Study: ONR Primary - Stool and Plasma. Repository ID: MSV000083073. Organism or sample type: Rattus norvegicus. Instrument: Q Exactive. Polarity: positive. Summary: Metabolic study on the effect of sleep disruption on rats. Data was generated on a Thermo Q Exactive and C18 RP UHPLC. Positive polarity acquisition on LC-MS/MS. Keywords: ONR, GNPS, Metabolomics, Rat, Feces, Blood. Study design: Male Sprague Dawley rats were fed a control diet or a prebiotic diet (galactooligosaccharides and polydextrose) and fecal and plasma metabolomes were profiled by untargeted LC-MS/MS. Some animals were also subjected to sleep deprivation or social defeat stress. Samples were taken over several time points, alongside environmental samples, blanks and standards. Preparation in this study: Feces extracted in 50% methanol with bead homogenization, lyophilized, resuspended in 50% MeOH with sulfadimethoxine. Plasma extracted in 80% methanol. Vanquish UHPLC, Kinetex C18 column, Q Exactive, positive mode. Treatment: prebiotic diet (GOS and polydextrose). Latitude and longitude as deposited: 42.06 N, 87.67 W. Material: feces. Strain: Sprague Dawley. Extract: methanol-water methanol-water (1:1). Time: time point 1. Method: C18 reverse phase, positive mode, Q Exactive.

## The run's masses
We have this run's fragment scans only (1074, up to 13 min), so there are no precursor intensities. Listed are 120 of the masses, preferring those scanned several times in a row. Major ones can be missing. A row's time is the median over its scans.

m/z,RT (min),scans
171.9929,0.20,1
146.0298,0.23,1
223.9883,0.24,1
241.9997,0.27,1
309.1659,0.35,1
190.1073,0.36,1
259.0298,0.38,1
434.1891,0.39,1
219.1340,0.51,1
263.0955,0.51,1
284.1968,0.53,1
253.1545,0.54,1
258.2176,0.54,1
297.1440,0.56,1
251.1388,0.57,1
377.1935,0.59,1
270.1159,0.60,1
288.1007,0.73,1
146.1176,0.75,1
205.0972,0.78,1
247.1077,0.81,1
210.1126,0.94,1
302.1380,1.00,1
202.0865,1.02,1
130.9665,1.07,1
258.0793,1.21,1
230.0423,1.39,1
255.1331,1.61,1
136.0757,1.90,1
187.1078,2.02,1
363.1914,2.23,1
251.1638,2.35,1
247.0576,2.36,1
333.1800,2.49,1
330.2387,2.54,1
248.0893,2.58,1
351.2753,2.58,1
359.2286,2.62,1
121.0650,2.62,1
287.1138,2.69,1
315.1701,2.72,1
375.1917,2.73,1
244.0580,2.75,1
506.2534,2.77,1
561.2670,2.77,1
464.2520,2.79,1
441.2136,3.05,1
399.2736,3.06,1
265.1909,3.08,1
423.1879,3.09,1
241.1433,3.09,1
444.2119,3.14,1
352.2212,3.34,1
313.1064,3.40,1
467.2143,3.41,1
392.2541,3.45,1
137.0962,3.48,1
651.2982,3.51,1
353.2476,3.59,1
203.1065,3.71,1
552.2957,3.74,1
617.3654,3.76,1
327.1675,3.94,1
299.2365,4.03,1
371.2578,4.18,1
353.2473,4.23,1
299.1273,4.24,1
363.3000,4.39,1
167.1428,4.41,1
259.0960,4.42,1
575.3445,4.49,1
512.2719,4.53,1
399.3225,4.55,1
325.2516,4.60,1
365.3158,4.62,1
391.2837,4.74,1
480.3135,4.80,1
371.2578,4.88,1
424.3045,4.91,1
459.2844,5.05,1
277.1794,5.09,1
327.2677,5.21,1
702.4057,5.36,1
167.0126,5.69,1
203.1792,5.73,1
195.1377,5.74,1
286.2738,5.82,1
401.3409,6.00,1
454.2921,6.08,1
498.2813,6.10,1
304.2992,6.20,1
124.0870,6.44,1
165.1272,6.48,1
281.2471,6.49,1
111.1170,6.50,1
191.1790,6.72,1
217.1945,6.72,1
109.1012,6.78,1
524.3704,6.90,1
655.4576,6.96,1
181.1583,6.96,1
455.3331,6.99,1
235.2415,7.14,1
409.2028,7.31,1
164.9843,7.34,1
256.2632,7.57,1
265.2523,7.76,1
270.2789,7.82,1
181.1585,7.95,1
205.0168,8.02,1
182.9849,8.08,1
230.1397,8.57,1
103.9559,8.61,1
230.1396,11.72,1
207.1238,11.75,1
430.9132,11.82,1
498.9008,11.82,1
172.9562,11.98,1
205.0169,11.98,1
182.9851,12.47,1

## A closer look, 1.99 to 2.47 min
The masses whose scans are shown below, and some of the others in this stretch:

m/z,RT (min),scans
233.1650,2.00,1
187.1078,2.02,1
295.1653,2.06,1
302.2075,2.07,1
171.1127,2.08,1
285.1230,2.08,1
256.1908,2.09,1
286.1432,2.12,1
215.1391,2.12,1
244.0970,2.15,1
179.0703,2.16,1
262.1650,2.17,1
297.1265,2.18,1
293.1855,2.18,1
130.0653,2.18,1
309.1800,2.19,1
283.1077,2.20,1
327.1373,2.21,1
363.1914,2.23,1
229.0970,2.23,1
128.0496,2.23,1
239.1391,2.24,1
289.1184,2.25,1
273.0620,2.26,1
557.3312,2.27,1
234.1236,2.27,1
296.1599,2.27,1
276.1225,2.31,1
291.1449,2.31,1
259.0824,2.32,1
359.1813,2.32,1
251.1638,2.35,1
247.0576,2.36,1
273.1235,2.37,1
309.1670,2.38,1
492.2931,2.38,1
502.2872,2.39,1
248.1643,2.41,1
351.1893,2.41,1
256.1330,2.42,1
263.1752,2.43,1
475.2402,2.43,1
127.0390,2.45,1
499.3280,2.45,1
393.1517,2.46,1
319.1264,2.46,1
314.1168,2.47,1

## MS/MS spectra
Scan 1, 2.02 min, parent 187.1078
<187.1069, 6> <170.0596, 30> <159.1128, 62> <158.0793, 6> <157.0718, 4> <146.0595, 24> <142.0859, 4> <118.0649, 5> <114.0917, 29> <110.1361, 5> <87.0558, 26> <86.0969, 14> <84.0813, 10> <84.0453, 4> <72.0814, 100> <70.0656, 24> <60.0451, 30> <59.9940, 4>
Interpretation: Composition C8H15N2O3+; not identified further.
Possible structures for C8H14N2O3 [M+H]+ (probability): 3-(hydroxymethyl)-6-propan-2-ylpiperazine-2,5-dione, CC(C)C1NC(=O)C(CO)NC1=O, p=33%; something else, p=67%
Fragment ions: 60.0451 C2H6NO+ loss of C6H9NO2; 70.0656 C4H8N+ loss of C4H7NO3; 72.0814 C4H10N+ loss of C4H5NO3; 84.0453 C4H6NO+ loss of C4H9NO2; 84.0813 C5H10N+ loss of C3H5NO3; 86.0969 C5H12N+ loss of C3H3NO3; 87.0558 C3H7N2O+ loss of C5H8O2; 114.0917 C6H12NO+ loss of C2H3NO2; 142.0859 C7H12NO2+ loss of CH3NO; 159.1128 C7H15N2O2+ loss of CO; 187.1069 C8H15N2O3+ precursor

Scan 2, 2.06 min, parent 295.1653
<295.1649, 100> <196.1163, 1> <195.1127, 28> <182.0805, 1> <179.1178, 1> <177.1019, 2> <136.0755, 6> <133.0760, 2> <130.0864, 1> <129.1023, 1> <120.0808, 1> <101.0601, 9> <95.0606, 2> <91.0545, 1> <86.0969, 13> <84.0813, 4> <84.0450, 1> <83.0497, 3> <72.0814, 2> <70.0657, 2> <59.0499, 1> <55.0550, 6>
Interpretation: Composition C15H23N2O4+; not identified further.
Fragment ions: 55.0550 C4H7+; 59.0499 C3H7O+; 70.0657 C4H8N+; 72.0814 C4H10N+; 83.0497 C5H7O+; 84.0813 C5H10N+; 86.0969 C5H12N+; 95.0606 C5H7N2+; 101.0601 C5H9O2+ loss of C10H14N2O2; 120.0808 C8H10N+ loss of C7H13NO4; 129.1023 C6H13N2O+ loss of C9H10O3; 133.0760 C8H9N2+ loss of C7H14O4; 136.0755 C8H10NO+ loss of C7H13NO3; 177.1019 C10H13N2O+ loss of C5H10O3; 195.1127 C10H15N2O2+ loss of C5H8O2; 295.1649 C15H23N2O4+ precursor

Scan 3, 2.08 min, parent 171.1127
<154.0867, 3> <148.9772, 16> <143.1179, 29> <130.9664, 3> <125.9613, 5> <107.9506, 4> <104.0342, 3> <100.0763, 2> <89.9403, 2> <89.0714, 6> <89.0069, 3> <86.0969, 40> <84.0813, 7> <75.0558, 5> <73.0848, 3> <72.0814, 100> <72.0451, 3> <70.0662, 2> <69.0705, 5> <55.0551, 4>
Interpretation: Composition C8H15N2O2+; not identified further.
Fragment ions: 69.0705 C5H9+ loss of C3H6N2O2; 72.0814 C4H10N+ loss of C4H5NO2; 75.0558 C2H7N2O+ loss of C6H8O; 84.0813 C5H10N+ loss of C3H5NO2; 86.0969 C5H12N+ loss of C3H3NO2; 89.0714 C3H9N2O+ loss of C5H6O; 143.1179 C7H15N2O+ loss of CO

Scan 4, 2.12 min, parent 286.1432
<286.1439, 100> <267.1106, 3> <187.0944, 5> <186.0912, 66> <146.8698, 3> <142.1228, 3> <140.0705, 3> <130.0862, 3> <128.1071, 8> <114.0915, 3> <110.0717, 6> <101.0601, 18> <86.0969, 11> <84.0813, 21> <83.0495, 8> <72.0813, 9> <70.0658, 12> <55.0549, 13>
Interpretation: Composition C17H20NO3+; not identified further.
Fragment ions: 55.0549 C4H7+; 70.0658 C4H8N+; 72.0813 C4H10N+; 83.0495 C5H7O+; 84.0813 C5H10N+; 86.0969 C5H12N+; 101.0601 C5H9O2+ loss of C12H11NO; 114.0915 C6H12NO+ loss of C11H8O2; 128.1071 C7H14NO+ loss of C10H6O2; 130.0862 C6H12NO2+ loss of C11H8O; 140.0705 C7H10NO2+ loss of C10H10O; 186.0912 C12H12NO+ loss of C5H8O2; 286.1439 C17H20NO3+ precursor

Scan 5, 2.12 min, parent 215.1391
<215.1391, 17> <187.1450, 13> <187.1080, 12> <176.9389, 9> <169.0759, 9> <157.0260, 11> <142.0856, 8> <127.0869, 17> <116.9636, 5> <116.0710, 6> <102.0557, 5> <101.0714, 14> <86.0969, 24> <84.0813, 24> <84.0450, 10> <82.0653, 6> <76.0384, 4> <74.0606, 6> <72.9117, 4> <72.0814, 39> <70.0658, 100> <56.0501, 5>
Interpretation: C10H19N2O3+; most likely C10H18N2O3 as [M+H]+. No structure assigned.
Possible structures for C10H18N2O3 [M+H]+ (probability): H-Pro-Val-OH, CC(C)C(NC(=O)C1CCCN1)C(=O)O, p=11%; something else, p=89%
Fragment ions: 56.0501 C3H6N+ loss of C7H13NO3; 70.0658 C4H8N+ loss of C6H11NO3; 72.0814 C4H10N+ loss of C6H9NO3; 74.0606 C3H8NO+ loss of C7H11NO2; 82.0653 C5H8N+ loss of C5H11NO3; 84.0450 C4H6NO+ loss of C6H13NO2; 84.0813 C5H10N+ loss of C5H9NO3; 86.0969 C5H12N+ loss of C5H7NO3; 101.0714 C4H9N2O+ loss of C6H10O2; 102.0557 C4H8NO2+ loss of C6H11NO; 116.0710 C5H10NO2+ loss of C5H9NO; 127.0869 C6H11N2O+ loss of C4H8O2; 142.0856 C7H12NO2+ loss of C3H7NO; 187.1080 C8H15N2O3+ loss of C2H4; 187.1450 C9H19N2O2+ loss of CO; 215.1391 C10H19N2O3+ precursor

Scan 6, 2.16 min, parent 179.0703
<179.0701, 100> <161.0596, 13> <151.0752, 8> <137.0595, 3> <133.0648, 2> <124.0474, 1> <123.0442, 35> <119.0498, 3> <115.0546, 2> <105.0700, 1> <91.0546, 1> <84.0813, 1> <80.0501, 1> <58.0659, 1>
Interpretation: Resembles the [M+H]+ spectrum of a known compound (O=C1CCc2ccc(O)cc2O1, m/z 165.0546); the precursor differs by +CH2. So [M+H]+ of C10H10O3. The scaffold is a hypothesis.
Fragment ions: 105.0700 C8H9+ loss of C2H2O3; 119.0498 C8H7O+ loss of C2H4O2; 123.0442 C7H7O2+ loss of C3H4O; 133.0648 C9H9O+ loss of CH2O2; 137.0595 C8H9O2+ loss of C2H2O; 151.0752 C9H11O2+ loss of CO; 161.0596 C10H9O2+ loss of H2O; 179.0701 C10H11O3+ precursor

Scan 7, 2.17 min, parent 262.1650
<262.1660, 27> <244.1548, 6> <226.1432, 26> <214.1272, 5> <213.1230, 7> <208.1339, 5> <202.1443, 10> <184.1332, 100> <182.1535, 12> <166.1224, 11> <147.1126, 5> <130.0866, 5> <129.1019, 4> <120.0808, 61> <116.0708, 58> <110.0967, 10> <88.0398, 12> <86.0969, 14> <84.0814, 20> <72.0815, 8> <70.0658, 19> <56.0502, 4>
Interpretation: C12H24NO5+; most likely C12H23NO5 as [M+H]+. No structure assigned.
Fragment ions: 56.0502 C3H6N+; 70.0658 C4H8N+ loss of C8H16O5; 72.0815 C4H10N+ loss of C8H14O5; 84.0814 C5H10N+ loss of C7H14O5; 86.0969 C5H12N+ loss of C7H12O5; 88.0398 C3H6NO2+ loss of C9H18O3; 110.0967 C7H12N+ loss of C5H12O5; 116.0708 C5H10NO2+ loss of C7H14O3; 120.0808 C8H10N+; 130.0866 C6H12NO2+ loss of C6H12O3; 166.1224 C10H16NO+; 182.1535 C11H20NO+ loss of CH4O4; 184.1332 C10H18NO2+ loss of C2H6O3; 202.1443 C10H20NO3+ loss of C2H4O2; 208.1339 C12H18NO2+ loss of 3 H2O; 244.1548 C12H22NO4+ loss of H2O; 262.1660 C12H24NO5+ precursor

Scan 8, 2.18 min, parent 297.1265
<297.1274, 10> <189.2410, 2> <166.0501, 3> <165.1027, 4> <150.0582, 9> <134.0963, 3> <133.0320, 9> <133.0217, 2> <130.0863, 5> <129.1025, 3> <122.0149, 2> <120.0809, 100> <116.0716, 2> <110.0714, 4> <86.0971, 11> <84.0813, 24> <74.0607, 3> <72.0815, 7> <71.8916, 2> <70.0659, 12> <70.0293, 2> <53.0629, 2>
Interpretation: [M+H]+ of C14H20N2O3S: H-Phe-Met-OH, CSCCC(NC(=O)C(N)Cc1ccccc1)C(=O)O, or an isomer much like it. Likely class: Carboxylic acids and derivatives.
Fragment ions: 70.0659 C4H8N+; 72.0815 C4H10N+; 84.0813 C5H10N+; 86.0971 C5H12N+; 120.0809 C8H10N+ loss of C6H11NO3S; 130.0863 C6H12NO2+ loss of C8H9NOS; 133.0320 C5H9O2S+ loss of C9H12N2O; 150.0582 C5H12NO2S+ loss of C9H9NO; 297.1274 C14H21N2O3S+ precursor

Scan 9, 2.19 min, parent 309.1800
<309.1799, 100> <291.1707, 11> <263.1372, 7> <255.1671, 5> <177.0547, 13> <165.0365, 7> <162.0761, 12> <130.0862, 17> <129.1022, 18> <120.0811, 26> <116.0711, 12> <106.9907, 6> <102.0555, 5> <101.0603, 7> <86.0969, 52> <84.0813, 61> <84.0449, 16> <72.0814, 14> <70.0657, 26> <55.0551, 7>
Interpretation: Ion formula probably C16H25N2O4+.
Fragment ions: 55.0551 C4H7+; 70.0657 C4H8N+; 72.0814 C4H10N+; 84.0449 C4H6NO+; 84.0813 C5H10N+; 86.0969 C5H12N+; 101.0603 C5H9O2+; 102.0555 C4H8NO2+; 116.0711 C5H10NO2+ loss of C11H15NO2; 120.0811 C8H10N+ loss of C8H15NO4; 129.1022 C6H13N2O+ loss of C10H12O3; 130.0862 C6H12NO2+ loss of C10H13NO2; 162.0761 C6H12NO4+ loss of C10H13N; 177.0547 C10H9O3+ loss of C6H16N2O; 291.1707 C16H23N2O3+ loss of H2O; 309.1799 C16H25N2O4+ precursor

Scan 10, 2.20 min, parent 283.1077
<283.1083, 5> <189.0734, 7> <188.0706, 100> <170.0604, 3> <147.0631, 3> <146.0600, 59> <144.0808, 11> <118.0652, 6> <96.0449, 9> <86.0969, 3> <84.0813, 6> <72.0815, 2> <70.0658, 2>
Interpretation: Composition C16H15N2O3+; not identified further.
Possible structures for C16H15N2O3 [M]+ (probability): O=C(O)C(Cc1c[nH]c2ccccc12)[n+]1cccc(O)c1 (in silico), p=23%; something else, p=77%
Fragment ions: 96.0449 C5H6NO+ loss of C11H9NO2; 118.0652 C8H8N+ loss of C8H7NO3; 144.0808 C10H10N+ loss of C6H5NO3; 146.0600 C9H8NO+ loss of C7H7NO2; 188.0706 C11H10NO2+ loss of C5H5NO; 283.1083 C16H15N2O3+ precursor

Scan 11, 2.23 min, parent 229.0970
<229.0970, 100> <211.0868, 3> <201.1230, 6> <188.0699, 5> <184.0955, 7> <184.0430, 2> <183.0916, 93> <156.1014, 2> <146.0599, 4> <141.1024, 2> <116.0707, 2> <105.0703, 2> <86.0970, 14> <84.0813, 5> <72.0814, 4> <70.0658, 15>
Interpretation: Ion formula probably C13H13N2O2+.
Possible structures for C13H12N2O2 [M+H]+ (probability): CC1=NC(C(=O)O)Cc2c1[nH]c1ccccc21, p=32%; something else, p=68%
Fragment ions: 70.0658 C4H8N+ loss of C9H5NO2; 183.0916 C12H11N2+ loss of CH2O2; 229.0970 C13H13N2O2+ precursor

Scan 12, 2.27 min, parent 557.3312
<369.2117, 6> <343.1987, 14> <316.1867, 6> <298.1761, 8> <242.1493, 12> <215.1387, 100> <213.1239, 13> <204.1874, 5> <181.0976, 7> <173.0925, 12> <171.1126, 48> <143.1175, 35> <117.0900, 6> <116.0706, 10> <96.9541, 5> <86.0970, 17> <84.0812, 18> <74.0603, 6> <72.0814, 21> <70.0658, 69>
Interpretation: C25H45N6O8+; most likely C25H44N6O8 as [M+H]+. No structure assigned.
Fragment ions: 70.0658 C4H8N+; 72.0814 C4H10N+; 74.0603 C3H8NO+; 84.0812 C5H10N+; 86.0970 C5H12N+; 116.0706 C5H10NO2+; 143.1175 C7H15N2O+; 171.1126 C8H15N2O2+; 173.0925 C7H13N2O3+; 181.0976 C9H13N2O2+; 213.1239 C10H17N2O3+; 215.1387 C10H19N2O3+; 242.1493 C9H18N6O2+•; 298.1761 C14H24N3O4+; 316.1867 C14H26N3O5+; 343.1987 C15H27N4O5+

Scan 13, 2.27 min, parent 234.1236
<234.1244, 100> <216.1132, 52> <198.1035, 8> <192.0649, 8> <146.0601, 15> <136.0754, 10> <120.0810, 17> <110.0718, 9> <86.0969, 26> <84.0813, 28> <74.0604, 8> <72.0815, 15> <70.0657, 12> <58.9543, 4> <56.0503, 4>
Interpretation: Ion formula probably C12H16N3O2+.
Fragment ions: 56.0503 C3H6N+ loss of C9H10N2O2; 70.0657 C4H8N+ loss of C8H8N2O2; 72.0815 C4H10N+ loss of C8H6N2O2; 74.0604 C3H8NO+ loss of C9H8N2O; 84.0813 C5H10N+ loss of C7H6N2O2; 86.0969 C5H12N+ loss of C7H4N2O2; 110.0718 C5H8N3+ loss of C7H8O2; 120.0810 C8H10N+ loss of C4H6N2O2; 136.0754 C8H10NO+ loss of C4H6N2O; 146.0601 C9H8NO+ loss of C3H8N2O; 198.1035 C12H12N3+ loss of 2 H2O; 216.1132 C12H14N3O+ loss of H2O; 234.1244 C12H16N3O2+ precursor

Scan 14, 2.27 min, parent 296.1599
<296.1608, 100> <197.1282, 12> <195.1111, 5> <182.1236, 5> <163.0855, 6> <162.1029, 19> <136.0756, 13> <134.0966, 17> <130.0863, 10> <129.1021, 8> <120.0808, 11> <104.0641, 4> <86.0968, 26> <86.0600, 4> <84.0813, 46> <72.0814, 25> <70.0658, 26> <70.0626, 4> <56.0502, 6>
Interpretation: Composition C14H22N3O4+; not identified further.
Possible structures for C14H18N2O4 [M+NH4]+ (probability): tyrosyl-proline, NC(Cc1ccc(O)cc1)C(=O)N1CCCC1C(=O)O, p=15%; prolyltyrosine, O=C(O)C(Cc1ccc(O)cc1)NC(=O)C1CCCN1, p=5%; something else, p=80%
Fragment ions: 56.0502 C3H6N+; 70.0658 C4H8N+; 72.0814 C4H10N+; 84.0813 C5H10N+; 86.0600 C4H8NO+; 86.0968 C5H12N+; 120.0808 C8H10N+ loss of C6H12N2O4; 129.1021 C6H13N2O+ loss of C8H9NO3; 130.0863 C6H12NO2+ loss of C8H10N2O2; 134.0966 C9H12N+ loss of C5H10N2O4; 136.0756 C8H10NO+ loss of C6H12N2O3; 162.1029 C9H12N3+ loss of C5H10O4; 197.1282 C10H17N2O2+ loss of C4H5NO2; 296.1608 C14H22N3O4+ precursor

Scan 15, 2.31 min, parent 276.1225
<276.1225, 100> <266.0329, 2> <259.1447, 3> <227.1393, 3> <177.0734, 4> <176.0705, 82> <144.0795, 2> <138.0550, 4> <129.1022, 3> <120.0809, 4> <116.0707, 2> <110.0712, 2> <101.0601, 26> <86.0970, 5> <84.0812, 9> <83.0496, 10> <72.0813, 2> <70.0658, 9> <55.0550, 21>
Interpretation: Composition C15H18NO4+; not identified further.
Fragment ions: 55.0550 C4H7+; 70.0658 C4H8N+; 83.0496 C5H7O+ loss of C10H11NO3; 84.0812 C5H10N+ loss of C10H8O4; 86.0970 C5H12N+ loss of C10H6O4; 101.0601 C5H9O2+ loss of C10H9NO2; 120.0809 C8H10N+ loss of C7H8O4; 138.0550 C7H8NO2+ loss of C8H10O2; 176.0705 C10H10NO2+ loss of C5H8O2; 276.1225 C15H18NO4+ precursor

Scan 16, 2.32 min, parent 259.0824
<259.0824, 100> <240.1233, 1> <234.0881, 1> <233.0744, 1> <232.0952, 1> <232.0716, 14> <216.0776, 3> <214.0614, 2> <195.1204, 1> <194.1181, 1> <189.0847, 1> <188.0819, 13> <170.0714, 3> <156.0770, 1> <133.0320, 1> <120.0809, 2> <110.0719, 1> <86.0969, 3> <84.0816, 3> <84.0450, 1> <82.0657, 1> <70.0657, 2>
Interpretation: C12H11N4O3+; most likely C12H10N4O3 as [M+H]+. No structure assigned.
Possible structures for C12H10N4O3 [M+H]+ (probability): 8-methoxy-7-methyl-1H-benzo[g]pteridine-2,4-dione, COc1cc2nc3[nH]c(=O)[nH]c(=O)c3nc2cc1C, p=9%; 11-hydroxylumichrome, Cc1cc2nc3[nH]c(=O)[nH]c(=O)c3nc2cc1CO, p=7%; something else, p=84%
Fragment ions: 84.0450 C4H6NO+ loss of C8H5N3O2; 170.0714 C10H8N3+ loss of C2H3NO3; 188.0819 C10H10N3O+ loss of C2HNO2; 214.0614 C11H8N3O2+ loss of CH3NO; 216.0776 C11H10N3O2+ loss of HNCO; 232.0716 C11H10N3O3+ loss of HCN; 259.0824 C12H11N4O3+ precursor

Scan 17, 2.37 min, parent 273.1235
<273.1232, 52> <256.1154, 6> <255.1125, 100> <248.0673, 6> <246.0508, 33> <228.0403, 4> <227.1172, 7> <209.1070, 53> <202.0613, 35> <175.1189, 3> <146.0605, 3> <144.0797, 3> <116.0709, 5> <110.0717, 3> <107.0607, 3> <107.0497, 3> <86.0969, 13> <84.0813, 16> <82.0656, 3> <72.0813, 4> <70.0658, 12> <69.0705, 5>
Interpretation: Composition C15H17N2O3+; not identified further.
Fragment ions: 69.0705 C5H9+; 70.0658 C4H8N+; 72.0813 C4H10N+; 84.0813 C5H10N+ loss of C10H7NO3; 86.0969 C5H12N+ loss of C10H5NO3; 116.0709 C5H10NO2+ loss of C10H7NO; 209.1070 C14H13N2+ loss of CH2O2 + H2O; 255.1125 C15H15N2O2+ loss of H2O; 273.1232 C15H17N2O3+ precursor

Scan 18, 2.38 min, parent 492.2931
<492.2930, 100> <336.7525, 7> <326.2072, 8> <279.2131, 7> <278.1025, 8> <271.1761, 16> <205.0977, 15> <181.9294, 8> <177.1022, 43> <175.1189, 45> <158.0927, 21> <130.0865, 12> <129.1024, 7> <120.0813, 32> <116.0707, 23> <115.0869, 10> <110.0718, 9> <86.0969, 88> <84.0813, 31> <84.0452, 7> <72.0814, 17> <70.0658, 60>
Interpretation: C23H38N7O5+; most likely C23H37N7O5 as [M+H]+. No structure assigned. Likely class: Polypeptides.
Possible structures for C23H37N7O5 [M+H]+ (probability): CC(C)CC(NC(=O)C(Cc1ccccc1)NC(=O)CN)C(=O)NC(CCCN=C(N)N)C(=O)O, p=22%; something else, p=78%
Fragment ions: 70.0658 C4H8N+; 72.0814 C4H10N+; 84.0452 C4H6NO+; 84.0813 C5H10N+; 86.0969 C5H12N+; 110.0718 C5H8N3+; 115.0869 C5H11N2O+; 116.0707 C5H10NO2+; 120.0813 C8H10N+; 129.1024 C6H13N2O+; 130.0865 C6H12NO2+; 158.0927 C6H12N3O2+; 175.1189 C6H15N4O2+; 177.1022 C10H13N2O+; 205.0977 C11H13N2O2+; 278.1025 C14H16NO5+; 326.2072 C16H28N3O4+ loss of C7H10N4O; 492.2930 C23H38N7O5+ precursor

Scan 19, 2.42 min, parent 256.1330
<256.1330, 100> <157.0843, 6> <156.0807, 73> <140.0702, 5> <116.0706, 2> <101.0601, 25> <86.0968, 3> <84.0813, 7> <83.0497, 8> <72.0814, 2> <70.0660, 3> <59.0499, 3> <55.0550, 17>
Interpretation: C16H18NO2+; most likely C16H18NO2 as [M]+. No structure assigned.
Possible structures for C16H18NO2 [M]+ (probability): O=C(O)CCCC[n+]1ccc(-c2ccccc2)cc1 (in silico), p=18%; O=C(O)CCCC[n+]1cccc(-c2ccccc2)c1 (in silico), p=3%; something else, p=79%
Fragment ions: 55.0550 C4H7+; 70.0660 C4H8N+ loss of C12H10O2; 83.0497 C5H7O+ loss of C11H11NO; 84.0813 C5H10N+ loss of C11H8O2; 101.0601 C5H9O2+ loss of C11H9N; 140.0702 C7H10NO2+ loss of C9H8; 156.0807 C11H10N+ loss of C5H8O2; 256.1330 C16H18NO2+ precursor

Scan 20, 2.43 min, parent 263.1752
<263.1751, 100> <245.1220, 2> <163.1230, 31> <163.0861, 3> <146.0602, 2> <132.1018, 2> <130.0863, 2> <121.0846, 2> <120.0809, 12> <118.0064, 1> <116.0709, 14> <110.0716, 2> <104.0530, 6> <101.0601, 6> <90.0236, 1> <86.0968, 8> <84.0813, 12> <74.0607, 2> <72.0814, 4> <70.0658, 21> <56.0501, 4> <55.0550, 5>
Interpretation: Composition C15H23N2O2+; not identified further.
Possible structures (probability): CN1CCCC1c1ccc[n+](CCCCC(=O)O)c1 as [M]+ (in silico), p=10%; 5-hydroxy-1-(4-phenylpiperazin-1-yl)pentan-1-one, O=C(CCCCO)N1CCN(c2ccccc2)CC1 as [M+H]+, p=5%; O=C(CCCCO)N1CCCCC1c1cccnc1 as [M+H]+ (in silico), p=3%; something else, p=82%
Fragment ions: 55.0550 C4H7+; 56.0501 C3H6N+; 70.0658 C4H8N+ loss of C11H15NO2; 72.0814 C4H10N+ loss of C11H13NO2; 74.0607 C3H8NO+ loss of C12H15NO; 84.0813 C5H10N+ loss of C10H13NO2; 86.0968 C5H12N+ loss of C10H11NO2; 101.0601 C5H9O2+ loss of C10H14N2; 116.0709 C5H10NO2+ loss of C10H13N; 120.0809 C8H10N+ loss of C7H13NO2; 130.0863 C6H12NO2+ loss of C9H11N; 132.1018 C6H14NO2+ loss of C9H9N; 146.0602 C9H8NO+ loss of C6H15NO; 163.0861 C9H11N2O+ loss of C6H12O; 163.1230 C10H15N2+ loss of C5H8O2; 263.1751 C15H23N2O2+ precursor

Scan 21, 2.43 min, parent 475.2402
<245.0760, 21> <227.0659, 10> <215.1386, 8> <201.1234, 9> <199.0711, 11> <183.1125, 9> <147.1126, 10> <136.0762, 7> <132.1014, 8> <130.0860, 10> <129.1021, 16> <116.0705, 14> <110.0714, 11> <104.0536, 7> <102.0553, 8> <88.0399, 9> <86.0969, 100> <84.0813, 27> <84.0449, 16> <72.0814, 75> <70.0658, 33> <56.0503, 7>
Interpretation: C20H35N4O9+; most likely C20H34N4O9 as [M+H]+. No structure assigned. Likely class: Polypeptides.
Fragment ions: 56.0503 C3H6N+; 70.0658 C4H8N+; 72.0814 C4H10N+; 84.0449 C4H6NO+; 84.0813 C5H10N+; 86.0969 C5H12N+; 88.0399 C3H6NO2+; 102.0553 C4H8NO2+; 110.0714 C5H8N3+; 116.0705 C5H10NO2+; 129.1021 C6H13N2O+; 130.0860 C6H12NO2+; 132.1014 C6H14NO2+; 136.0762 C8H10NO+; 147.1126 C6H15N2O2+; 183.1125 C9H15N2O2+; 199.0711 C8H11N2O4+; 201.1234 C9H17N2O3+; 215.1386 C10H19N2O3+; 227.0659 C9H11N2O5+

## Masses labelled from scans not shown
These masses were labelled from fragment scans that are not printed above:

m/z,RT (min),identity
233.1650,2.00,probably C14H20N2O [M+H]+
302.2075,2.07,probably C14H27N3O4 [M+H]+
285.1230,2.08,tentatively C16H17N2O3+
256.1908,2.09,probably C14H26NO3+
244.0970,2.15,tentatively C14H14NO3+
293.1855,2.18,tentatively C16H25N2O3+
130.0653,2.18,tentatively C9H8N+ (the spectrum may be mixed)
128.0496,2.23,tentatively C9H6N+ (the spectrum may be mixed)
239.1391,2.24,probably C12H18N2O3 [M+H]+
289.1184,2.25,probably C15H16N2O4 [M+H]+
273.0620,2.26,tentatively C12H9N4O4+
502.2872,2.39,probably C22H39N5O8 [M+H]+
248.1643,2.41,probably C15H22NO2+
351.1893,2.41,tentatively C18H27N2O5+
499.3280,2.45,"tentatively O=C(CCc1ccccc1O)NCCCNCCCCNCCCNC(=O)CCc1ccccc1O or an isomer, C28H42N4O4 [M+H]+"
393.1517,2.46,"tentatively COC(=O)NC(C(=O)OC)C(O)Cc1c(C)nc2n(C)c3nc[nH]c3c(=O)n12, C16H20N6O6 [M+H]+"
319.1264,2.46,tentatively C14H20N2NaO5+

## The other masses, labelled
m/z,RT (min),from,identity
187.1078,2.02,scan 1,C8H15N2O3+
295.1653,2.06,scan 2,C15H23N2O4+
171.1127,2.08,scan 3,C8H15N2O2+
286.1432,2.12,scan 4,C17H20NO3+
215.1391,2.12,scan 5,probably C10H18N2O3 [M+H]+
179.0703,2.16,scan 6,probably C10H10O3 [M+H]+
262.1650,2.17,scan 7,probably C12H23NO5 [M+H]+
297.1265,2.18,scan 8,"H-Phe-Met-OH or an isomer, C14H20N2O3S [M+H]+"
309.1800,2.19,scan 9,tentatively C16H25N2O4+
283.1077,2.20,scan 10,C16H15N2O3+
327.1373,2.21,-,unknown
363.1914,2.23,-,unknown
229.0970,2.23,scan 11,tentatively C13H13N2O2+
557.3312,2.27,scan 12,probably C25H44N6O8 [M+H]+
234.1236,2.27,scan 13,tentatively C12H16N3O2+
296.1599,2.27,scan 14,C14H22N3O4+
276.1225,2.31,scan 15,C15H18NO4+
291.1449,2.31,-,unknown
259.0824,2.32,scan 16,probably C12H10N4O3 [M+H]+
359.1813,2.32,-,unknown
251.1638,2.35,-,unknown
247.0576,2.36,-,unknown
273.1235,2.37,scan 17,C15H17N2O3+
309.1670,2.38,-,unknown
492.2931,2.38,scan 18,probably C23H37N7O5 [M+H]+
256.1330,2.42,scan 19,probably C16H18NO2 [M]+
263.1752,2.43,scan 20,C15H23N2O2+
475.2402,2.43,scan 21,probably C20H34N4O9 [M+H]+
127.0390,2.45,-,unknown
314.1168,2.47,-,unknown